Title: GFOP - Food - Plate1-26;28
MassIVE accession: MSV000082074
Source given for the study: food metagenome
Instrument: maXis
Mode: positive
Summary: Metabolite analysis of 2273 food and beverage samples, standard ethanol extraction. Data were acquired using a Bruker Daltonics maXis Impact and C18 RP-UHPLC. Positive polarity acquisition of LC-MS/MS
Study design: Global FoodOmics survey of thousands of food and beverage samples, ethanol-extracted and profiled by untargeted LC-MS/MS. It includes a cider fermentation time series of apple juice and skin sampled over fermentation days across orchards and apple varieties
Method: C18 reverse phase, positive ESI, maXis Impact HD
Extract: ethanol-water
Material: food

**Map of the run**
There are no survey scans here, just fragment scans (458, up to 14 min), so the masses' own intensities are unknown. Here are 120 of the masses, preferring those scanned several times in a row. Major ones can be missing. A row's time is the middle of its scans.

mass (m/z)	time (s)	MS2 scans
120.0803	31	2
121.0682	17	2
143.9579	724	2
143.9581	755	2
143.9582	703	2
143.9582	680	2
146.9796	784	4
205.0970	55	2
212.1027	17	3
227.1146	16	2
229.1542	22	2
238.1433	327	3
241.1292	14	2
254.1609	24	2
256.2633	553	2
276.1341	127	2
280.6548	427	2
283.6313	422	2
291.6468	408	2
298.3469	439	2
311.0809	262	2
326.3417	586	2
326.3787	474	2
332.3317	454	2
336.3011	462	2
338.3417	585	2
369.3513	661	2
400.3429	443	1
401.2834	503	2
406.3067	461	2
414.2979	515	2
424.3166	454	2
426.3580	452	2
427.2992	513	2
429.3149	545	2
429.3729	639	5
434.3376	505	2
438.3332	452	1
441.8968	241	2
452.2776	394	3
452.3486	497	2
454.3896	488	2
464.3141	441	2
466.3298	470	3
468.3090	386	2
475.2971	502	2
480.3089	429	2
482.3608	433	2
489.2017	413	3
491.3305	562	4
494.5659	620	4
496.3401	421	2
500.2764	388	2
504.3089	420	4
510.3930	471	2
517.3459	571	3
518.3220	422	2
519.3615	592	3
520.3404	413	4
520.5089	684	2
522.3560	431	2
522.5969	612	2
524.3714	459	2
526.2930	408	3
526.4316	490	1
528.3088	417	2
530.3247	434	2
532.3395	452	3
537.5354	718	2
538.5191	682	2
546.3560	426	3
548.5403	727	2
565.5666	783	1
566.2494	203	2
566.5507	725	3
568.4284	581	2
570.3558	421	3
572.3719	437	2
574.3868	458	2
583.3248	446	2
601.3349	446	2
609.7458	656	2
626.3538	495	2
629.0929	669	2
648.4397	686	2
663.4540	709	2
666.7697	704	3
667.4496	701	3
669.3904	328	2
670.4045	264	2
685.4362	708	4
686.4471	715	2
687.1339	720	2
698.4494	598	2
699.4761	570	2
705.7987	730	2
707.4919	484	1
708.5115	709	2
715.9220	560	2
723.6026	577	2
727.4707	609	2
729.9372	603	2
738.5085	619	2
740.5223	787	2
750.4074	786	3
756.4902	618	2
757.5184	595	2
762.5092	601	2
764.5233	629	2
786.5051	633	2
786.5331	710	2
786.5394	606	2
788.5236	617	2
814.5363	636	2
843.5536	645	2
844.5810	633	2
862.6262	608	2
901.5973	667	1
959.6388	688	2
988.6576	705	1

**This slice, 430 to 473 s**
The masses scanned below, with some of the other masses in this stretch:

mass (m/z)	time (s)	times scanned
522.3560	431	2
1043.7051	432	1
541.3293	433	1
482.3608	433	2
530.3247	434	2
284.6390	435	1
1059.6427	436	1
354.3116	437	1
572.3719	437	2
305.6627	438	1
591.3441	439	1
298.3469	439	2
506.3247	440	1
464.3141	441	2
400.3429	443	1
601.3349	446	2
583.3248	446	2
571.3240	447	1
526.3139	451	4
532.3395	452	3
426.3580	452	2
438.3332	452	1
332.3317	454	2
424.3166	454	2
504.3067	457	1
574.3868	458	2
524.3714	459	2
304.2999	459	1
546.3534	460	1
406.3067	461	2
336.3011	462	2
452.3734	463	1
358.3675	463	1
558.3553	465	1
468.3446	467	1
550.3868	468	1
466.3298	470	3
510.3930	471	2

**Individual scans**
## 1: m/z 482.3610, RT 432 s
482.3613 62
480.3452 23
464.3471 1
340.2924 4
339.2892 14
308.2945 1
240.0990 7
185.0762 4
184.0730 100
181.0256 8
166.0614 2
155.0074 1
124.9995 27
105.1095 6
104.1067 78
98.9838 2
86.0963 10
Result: Level 3: C24H52NO6P | [M+H]+ | LPC O-16:0 or isomer. Branching and the place of the chain on the backbone are not determined. (ether lysophosphatidylcholine).
Annotated peaks: 482.3613 C24H53NO6P+ (precursor); 184.0730 C5H15NO4P+; 166.0614 C5H13NO3P+; 124.9995 C2H6O4P+; 104.1067 C5H14NO+; 98.9838 H4O4P+; 86.0963 C5H12N+

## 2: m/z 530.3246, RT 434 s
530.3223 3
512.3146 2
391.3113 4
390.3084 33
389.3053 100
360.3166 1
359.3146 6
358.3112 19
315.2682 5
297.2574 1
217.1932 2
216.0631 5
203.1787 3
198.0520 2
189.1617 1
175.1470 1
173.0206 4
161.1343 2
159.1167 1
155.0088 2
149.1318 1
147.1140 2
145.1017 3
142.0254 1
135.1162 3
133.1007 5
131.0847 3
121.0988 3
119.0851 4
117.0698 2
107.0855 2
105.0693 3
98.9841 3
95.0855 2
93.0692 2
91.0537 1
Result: Level 3: LPE 22:4 | C27H48NO7P | [M+H]+. The chain is known only by its carbons and double bonds.
Annotated peaks: 530.3223 C27H49NO7P+ (precursor); 389.3053 C25H41O3+ (C2H8NO4P lost); 315.2682 C22H35O+; 216.0631 C5H15NO6P+; 133.1007 C10H13+

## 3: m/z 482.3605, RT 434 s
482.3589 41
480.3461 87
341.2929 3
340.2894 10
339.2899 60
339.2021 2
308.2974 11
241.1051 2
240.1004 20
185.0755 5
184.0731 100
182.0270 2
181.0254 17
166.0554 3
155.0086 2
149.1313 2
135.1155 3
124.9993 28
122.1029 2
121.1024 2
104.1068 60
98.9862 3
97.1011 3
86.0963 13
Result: Probably LPC O-16:0, C24H52NO6P, as [M+H]+. Confidence 0.74.
Annotated peaks: 482.3589 C24H53NO6P+ (precursor); 184.0731 C5H15NO4P+; 181.0254 C5H10O5P+; 124.9993 C2H6O4P+; 104.1068 C5H14NO+; 86.0963 C5H12N+

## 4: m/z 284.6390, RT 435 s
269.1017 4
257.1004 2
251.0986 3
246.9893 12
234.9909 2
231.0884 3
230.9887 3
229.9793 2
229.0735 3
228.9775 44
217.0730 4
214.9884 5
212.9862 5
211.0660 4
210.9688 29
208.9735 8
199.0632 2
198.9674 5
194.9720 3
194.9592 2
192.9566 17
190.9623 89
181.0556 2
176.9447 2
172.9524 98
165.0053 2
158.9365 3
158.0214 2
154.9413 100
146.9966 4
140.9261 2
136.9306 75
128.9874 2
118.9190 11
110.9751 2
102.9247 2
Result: Likely inorganic or metal-containing ion. Confidence 0.80.

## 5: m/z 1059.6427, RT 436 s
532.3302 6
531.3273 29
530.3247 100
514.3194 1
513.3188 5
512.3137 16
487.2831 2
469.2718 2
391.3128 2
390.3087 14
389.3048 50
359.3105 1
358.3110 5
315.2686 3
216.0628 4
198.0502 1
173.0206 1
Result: Elutes with scan 2, and together they fit one molecule, C27H48NO7P, as [M+H]+ there and [2M+H]+ here. The ion is then C54H97N2O14P2+.

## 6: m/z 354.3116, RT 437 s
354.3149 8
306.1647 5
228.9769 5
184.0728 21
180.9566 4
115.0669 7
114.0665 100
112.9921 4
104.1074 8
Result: Tentative formulas, best first: C20H40N3O2+ 0.15.

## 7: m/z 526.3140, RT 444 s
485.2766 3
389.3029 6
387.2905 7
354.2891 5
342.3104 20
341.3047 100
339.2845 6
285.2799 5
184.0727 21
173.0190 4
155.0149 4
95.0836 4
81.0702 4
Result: Tentatively the lipid LPS 18:0 (C24H48NO9P, [M+H]+). Confidence 0.58.
Annotated peaks: 341.3047 C21H41O3+ (C3H8NO6P lost); 184.0727 C5H15NO4P+

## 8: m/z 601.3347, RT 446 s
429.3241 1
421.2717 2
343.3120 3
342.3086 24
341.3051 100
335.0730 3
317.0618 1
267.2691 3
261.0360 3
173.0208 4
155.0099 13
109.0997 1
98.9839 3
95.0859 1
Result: Probably LPI 18:0, C27H53O12P, as [M+H]+. Confidence 0.78.
Annotated peaks: 341.3051 C21H41O3+; 155.0099 C3H8O5P+

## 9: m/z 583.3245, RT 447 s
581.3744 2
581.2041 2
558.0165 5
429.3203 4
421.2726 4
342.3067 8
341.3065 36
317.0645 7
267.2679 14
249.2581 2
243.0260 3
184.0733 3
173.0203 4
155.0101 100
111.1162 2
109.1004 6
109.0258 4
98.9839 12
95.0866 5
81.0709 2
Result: Probably LPI 18:0, C27H53O12P, as [M+H-H2O]+. Confidence 0.78.
Annotated peaks: 429.3203 C24H45O6+ (C3H7O5P lost); 267.2679 C18H35O+; 173.0203 C3H10O6P+; 155.0101 C3H8O5P+; 109.1004 C8H13+; 98.9839 H4O4P+

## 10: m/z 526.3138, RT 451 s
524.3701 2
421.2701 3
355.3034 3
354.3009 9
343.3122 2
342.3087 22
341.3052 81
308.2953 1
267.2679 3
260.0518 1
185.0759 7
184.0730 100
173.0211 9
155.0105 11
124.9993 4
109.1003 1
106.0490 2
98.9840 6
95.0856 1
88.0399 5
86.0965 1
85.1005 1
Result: Tentatively the lipid LPS 18:0 (C24H48NO9P, [M+H]+). Confidence 0.58.
Annotated peaks: 341.3052 C21H41O3+ (C3H8NO6P lost); 184.0730 C5H15NO4P+; 173.0211 C3H10O6P+; 155.0105 C3H8O5P+; 98.9840 H4O4P+; 88.0399 C3H6NO2+

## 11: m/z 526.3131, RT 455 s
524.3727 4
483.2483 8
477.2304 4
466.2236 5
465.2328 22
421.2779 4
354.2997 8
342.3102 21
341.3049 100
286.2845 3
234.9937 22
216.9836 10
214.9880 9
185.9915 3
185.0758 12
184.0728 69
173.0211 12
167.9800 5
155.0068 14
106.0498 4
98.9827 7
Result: Tentatively the lipid LPS 18:0 (C24H48NO9P, [M+H]+). Confidence 0.55.
Annotated peaks: 354.2997 C21H40NO3+ (C3H9O6P lost); 341.3049 C21H41O3+ (C3H8NO6P lost); 184.0728 C5H15NO4P+; 173.0211 C3H10O6P+; 106.0498 C3H8NO3+

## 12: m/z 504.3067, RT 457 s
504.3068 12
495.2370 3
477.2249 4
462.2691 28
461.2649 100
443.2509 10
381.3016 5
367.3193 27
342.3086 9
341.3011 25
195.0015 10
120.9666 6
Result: Ion formula C23H48NNaO7P+; adduct and structure open. A better scan would help confirm this.

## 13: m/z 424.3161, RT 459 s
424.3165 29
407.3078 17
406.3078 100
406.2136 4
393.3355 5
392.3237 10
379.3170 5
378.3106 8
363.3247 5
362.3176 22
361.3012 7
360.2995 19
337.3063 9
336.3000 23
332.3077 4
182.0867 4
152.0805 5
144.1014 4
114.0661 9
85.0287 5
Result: Losses from the precursor: CH2O2 + H2O to 360.2995. Fragments with one fitting formula: 114.0661 C4H8N3O+, 85.0287 C4H5O2+.

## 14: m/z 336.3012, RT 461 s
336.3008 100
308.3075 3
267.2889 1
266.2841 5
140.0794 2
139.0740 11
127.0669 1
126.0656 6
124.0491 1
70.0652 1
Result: Ion C20H38N3O+, likely [M+H]+ of C20H37N3O; structure open. Confidence 0.76.
Annotated peaks: 336.3008 C20H38N3O+ (precursor); 266.2841 C18H36N+ (C2H2N2O lost); 139.0740 C6H9N3O+•; 126.0656 C5H8N3O+; 70.0652 C4H8N+

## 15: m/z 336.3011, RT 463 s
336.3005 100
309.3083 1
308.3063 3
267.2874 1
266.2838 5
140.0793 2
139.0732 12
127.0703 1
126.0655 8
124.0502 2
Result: Ion C20H38N3O+, likely [M+H]+ of C20H37N3O; structure open. Confidence 0.76.
Annotated peaks: 336.3005 C20H38N3O+ (precursor); 308.3063 C19H38N3+ (CO lost); 266.2838 C18H36N+ (C2H2N2O lost); 139.0732 C6H9N3O+•; 126.0655 C5H8N3O+; 124.0502 C5H6N3O+

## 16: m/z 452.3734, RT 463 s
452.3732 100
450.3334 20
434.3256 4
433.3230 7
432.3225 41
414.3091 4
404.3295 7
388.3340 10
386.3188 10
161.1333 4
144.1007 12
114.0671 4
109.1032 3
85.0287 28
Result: Tentative composition C27H50NO4+.

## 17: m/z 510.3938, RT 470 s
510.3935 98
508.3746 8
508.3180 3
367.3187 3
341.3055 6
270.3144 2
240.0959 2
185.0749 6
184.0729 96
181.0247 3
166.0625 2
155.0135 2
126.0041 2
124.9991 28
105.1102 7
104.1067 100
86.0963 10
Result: Fragments with one fitting formula: 104.1067 C5H14NO+, 86.0963 C5H12N+. Tentative formulas, best first: C26H57NO6P+ 0.23. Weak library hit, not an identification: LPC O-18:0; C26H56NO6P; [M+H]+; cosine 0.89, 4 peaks.

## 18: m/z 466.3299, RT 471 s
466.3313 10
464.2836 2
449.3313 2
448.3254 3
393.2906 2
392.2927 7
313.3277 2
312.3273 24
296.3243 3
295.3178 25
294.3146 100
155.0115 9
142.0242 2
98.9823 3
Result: Ion C23H49NO6P+, likely [M+H]+ of C23H48NO6P; structure open. Confidence 0.89. Class: Glycerophospholipids. A better scan would help confirm this.
Annotated peaks: 466.3313 C23H49NO6P+ (precursor); 392.2927 C20H43NO4P+ (C3H6O2 lost); 294.3146 C20H40N+ (C3H9O6P lost)

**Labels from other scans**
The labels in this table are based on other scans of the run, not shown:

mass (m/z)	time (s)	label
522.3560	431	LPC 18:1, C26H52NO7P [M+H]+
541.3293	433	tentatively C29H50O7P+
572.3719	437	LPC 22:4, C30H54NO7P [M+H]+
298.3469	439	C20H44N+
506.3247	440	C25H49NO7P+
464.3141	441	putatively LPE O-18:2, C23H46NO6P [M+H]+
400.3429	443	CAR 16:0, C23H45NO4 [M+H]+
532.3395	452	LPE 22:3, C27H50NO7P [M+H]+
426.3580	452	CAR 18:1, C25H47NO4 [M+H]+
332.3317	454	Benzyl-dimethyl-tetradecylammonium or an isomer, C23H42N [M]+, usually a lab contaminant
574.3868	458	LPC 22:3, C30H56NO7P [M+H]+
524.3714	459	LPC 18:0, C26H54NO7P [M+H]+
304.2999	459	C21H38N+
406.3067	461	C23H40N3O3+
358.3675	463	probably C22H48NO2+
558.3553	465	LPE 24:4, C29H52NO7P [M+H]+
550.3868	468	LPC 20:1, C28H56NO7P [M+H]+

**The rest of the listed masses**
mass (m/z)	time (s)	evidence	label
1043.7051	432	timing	probably [2M+H]+ of the molecule that gives 522.3560 (LPC 18:1)
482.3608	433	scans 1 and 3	likely LPC O-16:0, C24H52NO6P [M+H]+
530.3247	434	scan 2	LPE 22:4, C27H48NO7P [M+H]+
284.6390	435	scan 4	probably an inorganic or metal-containing ion
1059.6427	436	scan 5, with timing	probably [2M+H]+ of the molecule that gives 530.3247 (LPE 22:4)
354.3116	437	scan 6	no label
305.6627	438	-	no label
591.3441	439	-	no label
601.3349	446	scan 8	likely LPI 18:0, C27H53O12P [M+H]+
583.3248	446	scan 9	likely LPI 18:0, C27H53O12P [M+H-H2O]+
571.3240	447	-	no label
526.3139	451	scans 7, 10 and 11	tentatively LPS 18:0, C24H48NO9P [M+H]+
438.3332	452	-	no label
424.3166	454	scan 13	no label
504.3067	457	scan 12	probably C23H48NNaO7P+
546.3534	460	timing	probably [M+Na]+ of the molecule that gives 524.3714 (LPC 18:0)
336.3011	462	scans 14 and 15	probably C20H37N3O [M+H]+
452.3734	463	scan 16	tentatively C27H50NO4+
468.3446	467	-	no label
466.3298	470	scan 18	probably C23H48NO6P [M+H]+
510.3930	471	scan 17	no label

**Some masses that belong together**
- At 431 s, 2 masses probably come from one molecule, LPC 18:1 (C26H52NO7P): 522.3560 [M+H]+ and 1043.7051 [2M+H]+.
- At 434 s, 2 masses probably come from one molecule, LPE 22:4 (C27H48NO7P): 530.3247 [M+H]+ and 1059.6427 [2M+H]+.
- At 459 s, 2 masses probably come from one molecule, LPC 18:0 (C26H54NO7P): 524.3714 [M+H]+ and 546.3534 [M+Na]+.